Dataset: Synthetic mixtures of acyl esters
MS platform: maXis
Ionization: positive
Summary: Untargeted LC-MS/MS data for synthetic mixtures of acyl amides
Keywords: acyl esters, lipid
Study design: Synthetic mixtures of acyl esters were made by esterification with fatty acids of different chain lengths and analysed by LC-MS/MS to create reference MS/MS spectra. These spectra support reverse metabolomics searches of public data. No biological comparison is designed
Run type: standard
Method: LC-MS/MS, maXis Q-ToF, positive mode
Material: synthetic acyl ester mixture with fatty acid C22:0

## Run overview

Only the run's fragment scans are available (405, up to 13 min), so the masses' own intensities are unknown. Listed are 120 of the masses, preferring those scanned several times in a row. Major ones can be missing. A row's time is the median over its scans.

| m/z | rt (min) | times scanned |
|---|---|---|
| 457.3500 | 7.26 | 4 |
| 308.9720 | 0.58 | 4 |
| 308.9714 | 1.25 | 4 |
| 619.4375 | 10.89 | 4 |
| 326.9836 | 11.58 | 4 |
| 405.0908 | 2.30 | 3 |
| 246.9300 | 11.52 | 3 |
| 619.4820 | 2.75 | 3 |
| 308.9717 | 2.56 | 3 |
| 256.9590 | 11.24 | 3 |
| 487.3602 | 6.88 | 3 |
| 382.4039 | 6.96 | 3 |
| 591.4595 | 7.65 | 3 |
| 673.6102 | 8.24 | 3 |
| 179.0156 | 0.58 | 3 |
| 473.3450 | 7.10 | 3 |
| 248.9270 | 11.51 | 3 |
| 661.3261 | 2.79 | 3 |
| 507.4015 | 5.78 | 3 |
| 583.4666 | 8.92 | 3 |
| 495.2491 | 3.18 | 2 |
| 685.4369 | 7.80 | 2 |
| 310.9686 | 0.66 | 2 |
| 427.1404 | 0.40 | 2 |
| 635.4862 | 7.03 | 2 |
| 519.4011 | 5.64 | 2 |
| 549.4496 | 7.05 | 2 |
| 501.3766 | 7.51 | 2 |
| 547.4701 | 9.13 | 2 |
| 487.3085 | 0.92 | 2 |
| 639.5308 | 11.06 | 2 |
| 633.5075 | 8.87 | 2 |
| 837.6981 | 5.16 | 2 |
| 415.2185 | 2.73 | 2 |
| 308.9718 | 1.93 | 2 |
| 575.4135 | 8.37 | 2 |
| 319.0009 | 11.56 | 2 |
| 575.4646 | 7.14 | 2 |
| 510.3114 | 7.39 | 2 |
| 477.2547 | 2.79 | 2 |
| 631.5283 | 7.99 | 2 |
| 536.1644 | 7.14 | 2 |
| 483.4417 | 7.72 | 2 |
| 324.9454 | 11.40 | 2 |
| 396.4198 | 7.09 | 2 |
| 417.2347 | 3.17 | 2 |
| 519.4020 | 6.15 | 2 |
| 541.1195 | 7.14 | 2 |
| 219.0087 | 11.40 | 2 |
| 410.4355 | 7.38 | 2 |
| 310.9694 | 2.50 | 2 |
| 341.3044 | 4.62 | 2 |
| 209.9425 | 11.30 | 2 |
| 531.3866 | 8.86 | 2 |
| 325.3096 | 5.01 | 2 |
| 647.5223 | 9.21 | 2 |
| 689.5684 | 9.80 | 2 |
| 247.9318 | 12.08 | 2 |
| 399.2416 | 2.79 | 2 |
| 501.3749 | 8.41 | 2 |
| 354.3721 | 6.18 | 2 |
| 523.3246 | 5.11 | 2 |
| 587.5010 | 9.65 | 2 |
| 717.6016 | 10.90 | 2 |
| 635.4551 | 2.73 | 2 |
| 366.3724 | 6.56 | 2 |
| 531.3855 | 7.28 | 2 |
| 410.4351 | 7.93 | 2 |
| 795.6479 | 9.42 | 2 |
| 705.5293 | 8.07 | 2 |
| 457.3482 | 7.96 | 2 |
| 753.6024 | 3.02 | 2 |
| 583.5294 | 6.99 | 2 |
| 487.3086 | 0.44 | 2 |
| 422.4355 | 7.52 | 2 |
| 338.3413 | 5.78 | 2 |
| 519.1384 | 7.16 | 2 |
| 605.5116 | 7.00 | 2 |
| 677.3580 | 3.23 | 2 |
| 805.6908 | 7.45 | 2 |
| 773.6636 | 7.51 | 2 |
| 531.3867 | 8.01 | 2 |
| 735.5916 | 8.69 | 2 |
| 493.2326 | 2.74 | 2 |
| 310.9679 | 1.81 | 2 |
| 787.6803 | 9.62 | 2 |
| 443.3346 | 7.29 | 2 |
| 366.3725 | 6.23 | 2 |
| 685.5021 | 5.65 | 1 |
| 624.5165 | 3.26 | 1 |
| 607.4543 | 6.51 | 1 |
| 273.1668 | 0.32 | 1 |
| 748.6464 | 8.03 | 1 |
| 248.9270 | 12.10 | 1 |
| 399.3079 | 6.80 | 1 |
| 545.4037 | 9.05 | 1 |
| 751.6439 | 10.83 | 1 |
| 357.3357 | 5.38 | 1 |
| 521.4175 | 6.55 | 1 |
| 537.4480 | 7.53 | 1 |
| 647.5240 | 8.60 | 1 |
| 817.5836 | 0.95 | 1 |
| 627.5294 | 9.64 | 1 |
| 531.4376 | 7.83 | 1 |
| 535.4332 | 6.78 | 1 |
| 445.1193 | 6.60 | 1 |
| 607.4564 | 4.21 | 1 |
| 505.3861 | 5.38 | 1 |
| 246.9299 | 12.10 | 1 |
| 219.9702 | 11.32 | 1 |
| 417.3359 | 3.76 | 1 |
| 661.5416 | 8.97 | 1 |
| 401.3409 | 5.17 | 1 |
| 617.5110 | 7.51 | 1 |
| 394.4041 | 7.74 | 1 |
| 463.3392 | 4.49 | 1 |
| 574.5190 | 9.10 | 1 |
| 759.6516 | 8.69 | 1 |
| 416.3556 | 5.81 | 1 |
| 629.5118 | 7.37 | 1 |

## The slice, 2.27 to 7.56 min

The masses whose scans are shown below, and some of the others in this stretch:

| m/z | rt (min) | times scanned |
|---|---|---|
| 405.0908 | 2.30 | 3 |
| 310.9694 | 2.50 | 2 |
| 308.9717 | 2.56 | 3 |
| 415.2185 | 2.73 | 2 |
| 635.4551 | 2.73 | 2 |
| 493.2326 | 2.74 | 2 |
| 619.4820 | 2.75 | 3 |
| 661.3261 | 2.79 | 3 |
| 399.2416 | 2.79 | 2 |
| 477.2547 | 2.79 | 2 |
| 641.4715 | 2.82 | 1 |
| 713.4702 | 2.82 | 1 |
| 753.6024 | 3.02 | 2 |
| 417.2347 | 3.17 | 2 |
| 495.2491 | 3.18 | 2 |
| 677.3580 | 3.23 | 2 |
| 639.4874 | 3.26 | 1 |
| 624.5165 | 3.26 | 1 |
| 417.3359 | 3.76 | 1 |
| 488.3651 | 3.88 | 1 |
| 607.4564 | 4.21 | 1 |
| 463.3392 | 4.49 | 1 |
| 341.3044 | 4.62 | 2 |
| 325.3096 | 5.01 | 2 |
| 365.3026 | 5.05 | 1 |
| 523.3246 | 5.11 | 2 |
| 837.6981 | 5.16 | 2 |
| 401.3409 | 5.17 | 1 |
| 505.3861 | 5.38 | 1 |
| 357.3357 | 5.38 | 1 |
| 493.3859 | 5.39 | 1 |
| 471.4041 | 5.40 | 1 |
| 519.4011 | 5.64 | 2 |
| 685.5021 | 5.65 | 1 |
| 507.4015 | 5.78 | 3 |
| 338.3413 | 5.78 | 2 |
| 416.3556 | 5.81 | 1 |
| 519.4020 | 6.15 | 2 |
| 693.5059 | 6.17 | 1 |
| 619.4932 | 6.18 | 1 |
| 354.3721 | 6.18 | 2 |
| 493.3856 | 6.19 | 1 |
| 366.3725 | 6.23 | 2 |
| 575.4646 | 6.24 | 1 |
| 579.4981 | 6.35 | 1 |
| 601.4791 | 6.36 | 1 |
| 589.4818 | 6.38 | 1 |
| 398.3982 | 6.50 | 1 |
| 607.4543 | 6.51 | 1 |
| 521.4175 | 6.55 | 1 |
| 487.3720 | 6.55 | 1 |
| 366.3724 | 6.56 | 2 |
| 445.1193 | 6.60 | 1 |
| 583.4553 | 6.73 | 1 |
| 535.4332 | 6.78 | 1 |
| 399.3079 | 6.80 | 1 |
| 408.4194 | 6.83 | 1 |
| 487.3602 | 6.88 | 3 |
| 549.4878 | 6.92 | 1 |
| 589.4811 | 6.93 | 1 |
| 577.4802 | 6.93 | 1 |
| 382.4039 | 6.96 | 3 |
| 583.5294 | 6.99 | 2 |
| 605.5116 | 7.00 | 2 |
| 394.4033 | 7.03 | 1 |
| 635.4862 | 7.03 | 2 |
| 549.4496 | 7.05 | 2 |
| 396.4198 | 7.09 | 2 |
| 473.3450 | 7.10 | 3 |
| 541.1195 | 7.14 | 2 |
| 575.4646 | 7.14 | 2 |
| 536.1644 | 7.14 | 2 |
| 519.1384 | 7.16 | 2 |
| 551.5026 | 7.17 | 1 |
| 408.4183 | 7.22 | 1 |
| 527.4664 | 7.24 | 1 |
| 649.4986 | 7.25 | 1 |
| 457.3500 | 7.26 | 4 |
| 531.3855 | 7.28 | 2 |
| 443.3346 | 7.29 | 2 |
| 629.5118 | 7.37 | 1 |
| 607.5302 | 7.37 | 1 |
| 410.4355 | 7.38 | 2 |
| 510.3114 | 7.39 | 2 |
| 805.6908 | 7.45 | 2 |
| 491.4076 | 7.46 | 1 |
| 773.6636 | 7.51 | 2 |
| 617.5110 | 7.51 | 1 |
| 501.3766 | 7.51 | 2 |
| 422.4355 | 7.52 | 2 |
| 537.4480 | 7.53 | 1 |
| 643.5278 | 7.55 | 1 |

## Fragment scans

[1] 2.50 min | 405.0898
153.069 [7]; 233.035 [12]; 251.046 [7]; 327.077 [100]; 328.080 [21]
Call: Formula candidates: C19H15F2N2O6+, score 0.33. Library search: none.

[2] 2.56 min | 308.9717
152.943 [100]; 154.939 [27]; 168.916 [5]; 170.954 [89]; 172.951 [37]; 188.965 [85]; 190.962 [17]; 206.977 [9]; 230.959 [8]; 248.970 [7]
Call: Likely inorganic or metal-containing ion.

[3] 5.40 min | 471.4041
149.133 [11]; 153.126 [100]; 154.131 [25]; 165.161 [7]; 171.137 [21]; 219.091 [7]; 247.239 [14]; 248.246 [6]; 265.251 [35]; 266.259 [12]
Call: Best ion formula, uncertain: C28H55O5+. Much of the strong signal is not assigned to this ion.

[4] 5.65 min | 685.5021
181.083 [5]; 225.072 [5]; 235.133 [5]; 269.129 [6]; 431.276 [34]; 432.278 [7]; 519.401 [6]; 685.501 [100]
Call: Best ion formula, uncertain: C40H70NaO7+. This ion alone may not settle the call.
Peaks:
685.501 = C40H70NaO7+ precursor
235.133 = C14H19O3+
181.083 = C8H14NaO3+

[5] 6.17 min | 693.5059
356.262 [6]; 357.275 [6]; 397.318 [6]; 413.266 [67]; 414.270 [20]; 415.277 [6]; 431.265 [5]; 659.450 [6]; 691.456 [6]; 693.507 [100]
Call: [M+Na]+ of C42H70O6; a weak lead is cholic acid-C18:2, CCCCCC=CCC=CCCCCCCCC(=O)OC1CCC2(C)C(C1)CC(O)C1C2CC(O)C2(C)C(C(C)CCC(=O)O)CCC12 or something close to it. Class: Steroids and steroid derivatives. A better scan would help confirm this.
Peaks:
693.507 = C42H70NaO6+ precursor
357.275 = C22H38NaO2+

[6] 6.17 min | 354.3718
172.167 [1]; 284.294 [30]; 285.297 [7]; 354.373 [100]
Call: Ion C23H48NO+, likely [M+H]+ of C23H47NO; structure open.
Peaks:
354.373 = C23H48NO+ precursor
284.294 = C18H38NO+

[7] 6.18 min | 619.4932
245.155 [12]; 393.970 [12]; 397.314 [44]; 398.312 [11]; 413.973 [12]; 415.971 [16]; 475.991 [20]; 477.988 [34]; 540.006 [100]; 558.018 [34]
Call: Best ion formula, uncertain: C38H67O6+. This ion alone may not settle the call. Much of the strong signal is not assigned to this ion.

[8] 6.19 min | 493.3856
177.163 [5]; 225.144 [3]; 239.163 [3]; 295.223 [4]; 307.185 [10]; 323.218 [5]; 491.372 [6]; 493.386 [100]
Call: Best ion formula, uncertain: C28H54NaO5+. This ion alone may not settle the call.

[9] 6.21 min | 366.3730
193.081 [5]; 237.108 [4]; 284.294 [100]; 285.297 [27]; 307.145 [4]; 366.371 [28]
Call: Ion formula C24H48NO+; adduct and structure open.
Ranked candidates for C24H47NO [M+H]+:
N-cyclohexyloctadecanamide, CCCCCCCCCCCCCCCCCC(=O)NC1CCCCC1, p=20%
N-cyclohexyl-7-ethyl-2-pentylundecanamide, CCCCCC(CCCCC(CC)CCCC)C(=O)NC1CCCCC1, p=3%
something else, p=77%
Peaks:
366.371 = C24H48NO+ precursor
284.294 = C18H38NO+

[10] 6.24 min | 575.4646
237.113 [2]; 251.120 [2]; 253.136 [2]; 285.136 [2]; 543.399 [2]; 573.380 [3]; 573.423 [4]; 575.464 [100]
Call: Best ion formula, uncertain: C34H64NaO5+. This ion alone may not settle the call.

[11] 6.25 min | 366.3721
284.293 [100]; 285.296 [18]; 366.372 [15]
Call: Ion formula C24H48NO+; adduct and structure open.
Ranked candidates for C24H47NO [M+H]+:
N-cyclohexyloctadecanamide, CCCCCCCCCCCCCCCCCC(=O)NC1CCCCC1, p=24%
N-(3-ethylcyclobutyl)octadecanamide, CCCCCCCCCCCCCCCCCC(=O)NC1CC(CC)C1, p=4%
something else, p=72%
Peaks:
366.372 = C24H48NO+ precursor
284.293 = C18H38NO+

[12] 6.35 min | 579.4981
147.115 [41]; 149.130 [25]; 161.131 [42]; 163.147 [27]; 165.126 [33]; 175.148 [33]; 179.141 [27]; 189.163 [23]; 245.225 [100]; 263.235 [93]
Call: Ion C36H67O5+, likely [M+H]+ of C36H66O5; structure open. A better scan would help confirm this.
Peaks:
263.235 = C18H31O+
245.225 = C18H29+
189.163 = C14H21+
175.148 = C13H19+

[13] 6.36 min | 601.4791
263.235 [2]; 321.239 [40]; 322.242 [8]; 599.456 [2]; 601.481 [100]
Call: Elutes with scan 12, and the two masses fit one molecule, C36H66O5, as [M+H]+ there and [M+Na]+ here. That would make the ion C36H66NaO5+.
Ranked candidates for C36H66O5 [M+Na]+:
CCCCCCC(O)CC=CCCCCCCCC(=O)OC(=O)CCCCCCCC=CCC(O)CCCCCC, p=7%
12-[(12R)-12-hydroxyoctadec-9-enoyl]oxyoctadec-2-enoic acid, CCCCCCC(O)CC=CCCCCCCCC(=O)OC(CCCCCC)CCCCCCCCC=CC(=O)O, p=6%
something else, p=87%
Peaks:
601.481 = C36H66NaO5+ precursor
321.239 = C18H34NaO3+

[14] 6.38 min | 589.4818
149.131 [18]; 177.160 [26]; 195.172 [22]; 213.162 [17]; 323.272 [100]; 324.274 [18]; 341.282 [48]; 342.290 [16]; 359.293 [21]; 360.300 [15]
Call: Best ion formula, uncertain: C37H65O5+.
Peaks:
360.300 = C24H40O2+•
359.293 = C24H39O2+
342.290 = C24H38O+•
341.282 = C24H37O+
323.272 = C24H35+
149.131 = C11H17+

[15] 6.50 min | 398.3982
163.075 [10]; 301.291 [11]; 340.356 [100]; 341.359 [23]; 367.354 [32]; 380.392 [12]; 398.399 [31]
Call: Best ion formula, uncertain: C25H52NO2+.
Ranked candidates for C25H51NO2 [M+H]+:
N-(1-hydroxypropyl)docosanamide, CCCCCCCCCCCCCCCCCCCCCC(=O)NC(O)CC, p=9%
N-(2-hydroxypropyl)docosanamide, CCCCCCCCCCCCCCCCCCCCCC(=O)NCC(C)O, p=4%
something else, p=87%
Peaks:
398.399 = C25H52NO2+ precursor
340.356 = C22H46NO+

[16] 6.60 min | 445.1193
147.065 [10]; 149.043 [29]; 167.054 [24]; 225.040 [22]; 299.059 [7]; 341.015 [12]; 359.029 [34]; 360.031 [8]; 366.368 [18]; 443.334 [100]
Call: Reads as magnesium adduct ion (MgC18H21N4O8+).

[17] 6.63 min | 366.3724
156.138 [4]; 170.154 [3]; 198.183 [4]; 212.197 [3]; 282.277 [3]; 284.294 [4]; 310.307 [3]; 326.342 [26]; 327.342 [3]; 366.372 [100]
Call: [M+H]+ of C24H47NO; a weak lead is N-pentylnonadec-9-enamide, CCCCCCCCCC=CCCCCCCCC(=O)NCCCCC or something close to it. Class: Fatty Acyls.
Peaks:
366.372 = C24H48NO+ precursor
326.342 = C21H44NO+
284.294 = C18H38NO+
170.154 = C10H20NO+
156.138 = C9H18NO+

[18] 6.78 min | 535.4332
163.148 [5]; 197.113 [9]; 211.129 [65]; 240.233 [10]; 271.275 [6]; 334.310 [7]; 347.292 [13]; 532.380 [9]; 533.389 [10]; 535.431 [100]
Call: Ion C31H60NaO5+, likely [M+Na]+ of C31H60O5; structure open. This ion alone may not settle the call.
Peaks:
535.431 = C31H60NaO5+ precursor
347.292 = C21H40NaO2+
211.129 = C10H20NaO3+
163.148 = C12H19+

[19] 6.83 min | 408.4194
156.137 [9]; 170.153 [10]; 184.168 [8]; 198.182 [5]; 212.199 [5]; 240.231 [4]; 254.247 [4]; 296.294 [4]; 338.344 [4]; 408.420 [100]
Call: [M+H]+ of C27H53NO; a weak lead is CCCCCCCCC=CCCCCCCCCCCCC(=O)NCCCCC or something close to it. Class: Fatty Acyls.
Peaks:
408.420 = C27H54NO+ precursor
296.294 = C19H38NO+
254.247 = C16H32NO+
240.231 = C15H30NO+
184.168 = C11H22NO+
170.153 = C10H20NO+

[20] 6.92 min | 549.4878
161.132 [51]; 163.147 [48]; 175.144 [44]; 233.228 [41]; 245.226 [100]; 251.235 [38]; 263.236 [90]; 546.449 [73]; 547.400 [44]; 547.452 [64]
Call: Ion formula C35H65O4+; adduct and structure open.

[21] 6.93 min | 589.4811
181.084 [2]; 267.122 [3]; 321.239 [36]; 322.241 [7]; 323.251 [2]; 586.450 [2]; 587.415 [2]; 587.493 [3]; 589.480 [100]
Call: Best ion formula, uncertain: C35H66NaO5+.
Peaks:
589.480 = C35H66NaO5+ precursor
321.239 = C18H34NaO3+
181.084 = C8H14NaO3+

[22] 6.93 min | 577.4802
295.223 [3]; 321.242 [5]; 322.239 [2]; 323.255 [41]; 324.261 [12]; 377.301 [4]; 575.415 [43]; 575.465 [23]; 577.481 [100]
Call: Best ion formula, uncertain: C36H65O5+. A better scan would help confirm this.

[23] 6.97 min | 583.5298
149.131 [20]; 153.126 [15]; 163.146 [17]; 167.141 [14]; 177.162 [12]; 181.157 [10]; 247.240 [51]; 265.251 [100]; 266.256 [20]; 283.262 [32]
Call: Ion C36H71O5+, likely [M+H]+ of C36H70O5; structure open. Class: Fatty Acyls. A better scan would help confirm this.
Ranked candidates for C36H70O5 [M+H]+:
12-(12-hydroxyoctadecanoyloxy)octadecanoic acid, CCCCCCC(O)CCCCCCCCCCC(=O)OC(CCCCCC)CCCCCCCCCCC(=O)O, p=22%
2-(12-hydroxyoctadecanoyloxy)octadecanoic acid, CCCCCCCCCCCCCCCCC(OC(=O)CCCCCCCCCCC(O)CCCCCC)C(=O)O, p=6%
12-(7-hydroxyoctadecanoyloxy)octadecanoic acid, CCCCCCCCCCCC(O)CCCCCC(=O)OC(CCCCCC)CCCCCCCCCCC(=O)O, p=5%
2-(18-hydroxyoctadecanoyloxy)octadecanoic acid, CCCCCCCCCCCCCCCCC(OC(=O)CCCCCCCCCCCCCCCCCO)C(=O)O, p=3%
something else, p=64%
Peaks:
283.262 = C18H35O2+
265.251 = C18H33O+
247.240 = C18H31+

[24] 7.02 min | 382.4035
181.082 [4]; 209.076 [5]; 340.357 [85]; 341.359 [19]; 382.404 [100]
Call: Ion formula C25H52NO+; adduct and structure open. Class: Fatty Acyls.
Ranked candidates for C25H51NO [M+H]+:
N-propan-2-yldocosanamide, CCCCCCCCCCCCCCCCCCCCCC(=O)NC(C)C, p=16%
N-propyldocosanamide, CCCCCCCCCCCCCCCCCCCCCC(=O)NCCC, p=6%
something else, p=78%
Peaks:
382.404 = C25H52NO+ precursor
340.357 = C22H46NO+

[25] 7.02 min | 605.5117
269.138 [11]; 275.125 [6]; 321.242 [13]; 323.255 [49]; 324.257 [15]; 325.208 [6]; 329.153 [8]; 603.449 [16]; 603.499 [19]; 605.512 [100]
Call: Appears at about the same time as scan 23, and the two masses fit one molecule, C36H70O5, as [M+H]+ there and [M+Na]+ here. The ion is then C36H70NaO5+.

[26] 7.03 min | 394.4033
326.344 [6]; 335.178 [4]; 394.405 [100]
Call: Best ion formula, uncertain: C26H52NO+. A better scan would help confirm this.

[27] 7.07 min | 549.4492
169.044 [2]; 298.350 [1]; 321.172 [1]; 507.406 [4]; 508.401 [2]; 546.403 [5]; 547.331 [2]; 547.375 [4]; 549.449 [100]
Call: Best ion formula, uncertain: C32H62NaO5+. This ion alone may not settle the call.

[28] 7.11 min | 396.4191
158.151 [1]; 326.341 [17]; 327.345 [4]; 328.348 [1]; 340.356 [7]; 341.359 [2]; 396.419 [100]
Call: Ion C26H54NO+, likely [M+H]+ of C26H53NO; structure open.
Ranked candidates for C26H53NO [M+H]+:
amylamine-C21:0, CCCCCCCCCCCCCCCCCCCCC(=O)NCCCCC, p=20%
CCCCCCCCCCCCCCCCCCCCC(=O)NCCC(C)C (in silico), p=5%
N-decylhexadecanamide, CCCCCCCCCCCCCCCC(=O)NCCCCCCCCCC, p=3%
something else, p=72%
Peaks:
396.419 = C26H54NO+ precursor
340.356 = C22H46NO+
326.341 = C21H44NO+

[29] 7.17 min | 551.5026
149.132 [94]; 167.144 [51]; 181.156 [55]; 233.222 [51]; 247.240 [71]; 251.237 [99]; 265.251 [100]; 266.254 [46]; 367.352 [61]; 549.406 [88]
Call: Ion formula C35H67O4+; adduct and structure open.

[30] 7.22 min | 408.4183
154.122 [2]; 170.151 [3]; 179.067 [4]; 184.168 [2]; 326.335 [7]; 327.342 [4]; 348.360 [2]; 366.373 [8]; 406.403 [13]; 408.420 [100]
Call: Best ion formula, uncertain: C27H54NO+. A better scan would help confirm this.

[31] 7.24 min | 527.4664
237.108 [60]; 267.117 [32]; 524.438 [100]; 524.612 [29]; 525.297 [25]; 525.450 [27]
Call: Best ion formula, uncertain: C32H63O5+. A better scan would help confirm this. Much of the strong signal is not assigned to this ion.

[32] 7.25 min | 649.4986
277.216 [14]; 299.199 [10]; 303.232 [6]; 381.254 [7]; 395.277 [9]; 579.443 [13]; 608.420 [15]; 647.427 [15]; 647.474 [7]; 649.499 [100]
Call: Best ion formula, uncertain: C46H65O2+. A better scan would help confirm this.

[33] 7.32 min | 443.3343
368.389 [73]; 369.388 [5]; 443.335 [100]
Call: Likely siloxane background ion. A better scan would help confirm this.

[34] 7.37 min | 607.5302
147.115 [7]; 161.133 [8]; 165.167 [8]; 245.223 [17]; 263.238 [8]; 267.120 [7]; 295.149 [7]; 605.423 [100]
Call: Best ion formula, uncertain: C38H71O5+.

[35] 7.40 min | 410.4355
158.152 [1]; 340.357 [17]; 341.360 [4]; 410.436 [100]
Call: Ion C27H56NO+, likely [M+H]+ of C27H55NO; structure open.
Ranked candidates for C27H55NO [M+H]+:
N-[(2R)-2-methylbutyl]docosanamide, CCCCCCCCCCCCCCCCCCCCCC(=O)NCC(C)CC, p=14%
N-pentyldocosanamide, CCCCCCCCCCCCCCCCCCCCCC(=O)NCCCCC, p=8%
CCCCCCCCCCCCCCCCCCCCCC(=O)NCCC(C)C (in silico), p=4%
something else, p=74%
Peaks:
410.436 = C27H56NO+ precursor
340.357 = C22H46NO+

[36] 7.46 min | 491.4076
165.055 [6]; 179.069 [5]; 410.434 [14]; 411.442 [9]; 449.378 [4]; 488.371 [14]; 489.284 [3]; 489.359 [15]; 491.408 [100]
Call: Ion formula C29H56NaO4+; adduct and structure open. This ion alone may not settle the call.

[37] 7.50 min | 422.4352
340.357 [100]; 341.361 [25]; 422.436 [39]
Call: [M+H]+ of C28H55NO; probably N-cyclohexyldocosanamide, CCCCCCCCCCCCCCCCCCCCCC(=O)NC1CCCCC1 or a near isomer. Class: Fatty Acyls.
Peaks:
422.436 = C28H56NO+ precursor
340.357 = C22H46NO+

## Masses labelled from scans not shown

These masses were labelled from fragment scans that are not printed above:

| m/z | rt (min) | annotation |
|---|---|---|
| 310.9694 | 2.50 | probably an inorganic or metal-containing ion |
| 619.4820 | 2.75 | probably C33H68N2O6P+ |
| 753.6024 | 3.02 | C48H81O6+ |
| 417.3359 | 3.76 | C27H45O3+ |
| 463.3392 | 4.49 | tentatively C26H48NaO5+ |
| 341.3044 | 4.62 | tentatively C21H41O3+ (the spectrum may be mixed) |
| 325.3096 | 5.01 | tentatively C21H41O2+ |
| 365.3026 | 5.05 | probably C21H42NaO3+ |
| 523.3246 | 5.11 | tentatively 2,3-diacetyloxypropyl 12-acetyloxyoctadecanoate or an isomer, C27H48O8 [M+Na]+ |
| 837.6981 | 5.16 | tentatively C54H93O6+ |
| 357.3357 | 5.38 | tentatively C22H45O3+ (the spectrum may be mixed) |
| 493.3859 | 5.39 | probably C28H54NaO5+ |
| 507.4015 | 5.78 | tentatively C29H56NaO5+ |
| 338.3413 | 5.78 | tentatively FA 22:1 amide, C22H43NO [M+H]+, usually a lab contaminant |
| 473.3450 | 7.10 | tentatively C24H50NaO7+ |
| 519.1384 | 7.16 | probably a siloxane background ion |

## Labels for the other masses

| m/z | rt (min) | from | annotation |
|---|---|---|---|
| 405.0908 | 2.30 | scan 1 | unlabelled |
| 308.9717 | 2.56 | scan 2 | probably an inorganic or metal-containing ion |
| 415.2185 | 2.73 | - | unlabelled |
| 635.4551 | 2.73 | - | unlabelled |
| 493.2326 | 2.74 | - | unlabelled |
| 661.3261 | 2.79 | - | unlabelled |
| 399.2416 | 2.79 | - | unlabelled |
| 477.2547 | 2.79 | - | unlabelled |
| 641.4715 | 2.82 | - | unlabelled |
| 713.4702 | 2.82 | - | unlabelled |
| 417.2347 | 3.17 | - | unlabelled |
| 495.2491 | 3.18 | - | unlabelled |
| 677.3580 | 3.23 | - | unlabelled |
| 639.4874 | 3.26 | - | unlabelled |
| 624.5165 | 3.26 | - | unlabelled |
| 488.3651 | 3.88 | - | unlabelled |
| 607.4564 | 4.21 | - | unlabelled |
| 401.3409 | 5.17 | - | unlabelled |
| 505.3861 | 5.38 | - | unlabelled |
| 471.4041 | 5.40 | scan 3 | tentatively C28H55O5+ (the spectrum may be mixed) |
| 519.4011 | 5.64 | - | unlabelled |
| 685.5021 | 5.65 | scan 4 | tentatively C40H70NaO7+ |
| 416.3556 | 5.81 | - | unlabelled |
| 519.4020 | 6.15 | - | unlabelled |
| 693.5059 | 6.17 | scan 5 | tentatively cholic acid-C18:2 or an isomer, C42H70O6 [M+Na]+ |
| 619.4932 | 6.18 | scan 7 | tentatively C38H67O6+ (the spectrum may be mixed) |
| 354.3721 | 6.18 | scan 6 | probably C23H47NO [M+H]+ |
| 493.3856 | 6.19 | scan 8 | tentatively C28H54NaO5+ |
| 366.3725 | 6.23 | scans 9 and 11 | C24H48NO+ |
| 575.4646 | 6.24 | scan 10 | tentatively C34H64NaO5+ |
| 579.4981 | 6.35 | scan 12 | probably C36H66O5 [M+H]+ |
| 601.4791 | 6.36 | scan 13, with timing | probably [M+Na]+ of the molecule that gives 579.4981 (C36H66O5) |
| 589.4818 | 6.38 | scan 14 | tentatively C37H65O5+ |
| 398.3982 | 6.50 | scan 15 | tentatively C25H52NO2+ |
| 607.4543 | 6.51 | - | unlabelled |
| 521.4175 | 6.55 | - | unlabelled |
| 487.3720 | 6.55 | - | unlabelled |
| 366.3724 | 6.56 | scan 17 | tentatively N-pentylnonadec-9-enamide or an isomer, C24H47NO [M+H]+ |
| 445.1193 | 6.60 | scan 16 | probably a magnesium adduct ion |
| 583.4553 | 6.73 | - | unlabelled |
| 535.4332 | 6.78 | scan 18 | probably C31H60O5 [M+Na]+ |
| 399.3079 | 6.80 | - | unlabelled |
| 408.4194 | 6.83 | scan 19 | tentatively CCCCCCCCC=CCCCCCCCCCCCC(=O)NCCCCC or an isomer, C27H53NO [M+H]+, usually a lab contaminant |
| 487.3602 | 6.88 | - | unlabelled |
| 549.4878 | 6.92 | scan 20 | probably C35H65O4+ |
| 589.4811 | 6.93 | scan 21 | tentatively C35H66NaO5+ |
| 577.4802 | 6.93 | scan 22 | tentatively C36H65O5+ |
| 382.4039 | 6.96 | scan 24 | C25H52NO+ |
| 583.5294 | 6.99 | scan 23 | probably C36H70O5 [M+H]+ |
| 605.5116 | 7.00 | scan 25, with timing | probably [M+Na]+ of the molecule that gives 583.5294 (C36H70O5) |
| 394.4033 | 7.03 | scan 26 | tentatively C26H52NO+ |
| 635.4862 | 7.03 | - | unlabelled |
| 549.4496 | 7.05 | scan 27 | tentatively C32H62NaO5+ |
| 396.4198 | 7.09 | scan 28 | probably C26H53NO [M+H]+ |
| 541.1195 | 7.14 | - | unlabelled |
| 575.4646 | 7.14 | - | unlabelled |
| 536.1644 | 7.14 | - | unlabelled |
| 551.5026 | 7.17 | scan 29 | probably C35H67O4+ |
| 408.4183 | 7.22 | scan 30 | tentatively C27H54NO+ |
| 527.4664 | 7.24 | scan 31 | tentatively C32H63O5+ (the spectrum may be mixed) |
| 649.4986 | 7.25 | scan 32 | tentatively C46H65O2+ |
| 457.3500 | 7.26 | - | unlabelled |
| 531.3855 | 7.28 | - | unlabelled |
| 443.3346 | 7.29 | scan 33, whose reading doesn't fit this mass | unlabelled |
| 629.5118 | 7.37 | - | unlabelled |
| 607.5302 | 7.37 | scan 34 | tentatively C38H71O5+ |
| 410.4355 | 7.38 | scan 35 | probably C27H55NO [M+H]+ |
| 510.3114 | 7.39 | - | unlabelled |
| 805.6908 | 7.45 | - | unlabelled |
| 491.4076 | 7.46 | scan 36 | probably C29H56NaO4+ |
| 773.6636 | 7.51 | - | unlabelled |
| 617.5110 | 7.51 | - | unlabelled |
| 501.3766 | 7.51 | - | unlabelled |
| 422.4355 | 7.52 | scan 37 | likely N-cyclohexyldocosanamide or an isomer, C28H55NO [M+H]+, usually a lab contaminant |
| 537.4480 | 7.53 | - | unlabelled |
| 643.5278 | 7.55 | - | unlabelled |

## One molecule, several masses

- At 6.35 min, 2 masses probably come from one molecule, C36H66O5: 579.4981 [M+H]+ and 601.4791 [M+Na]+.
- At 6.99 min, 2 masses probably come from one molecule, C36H70O5: 583.5294 [M+H]+ and 605.5116 [M+Na]+.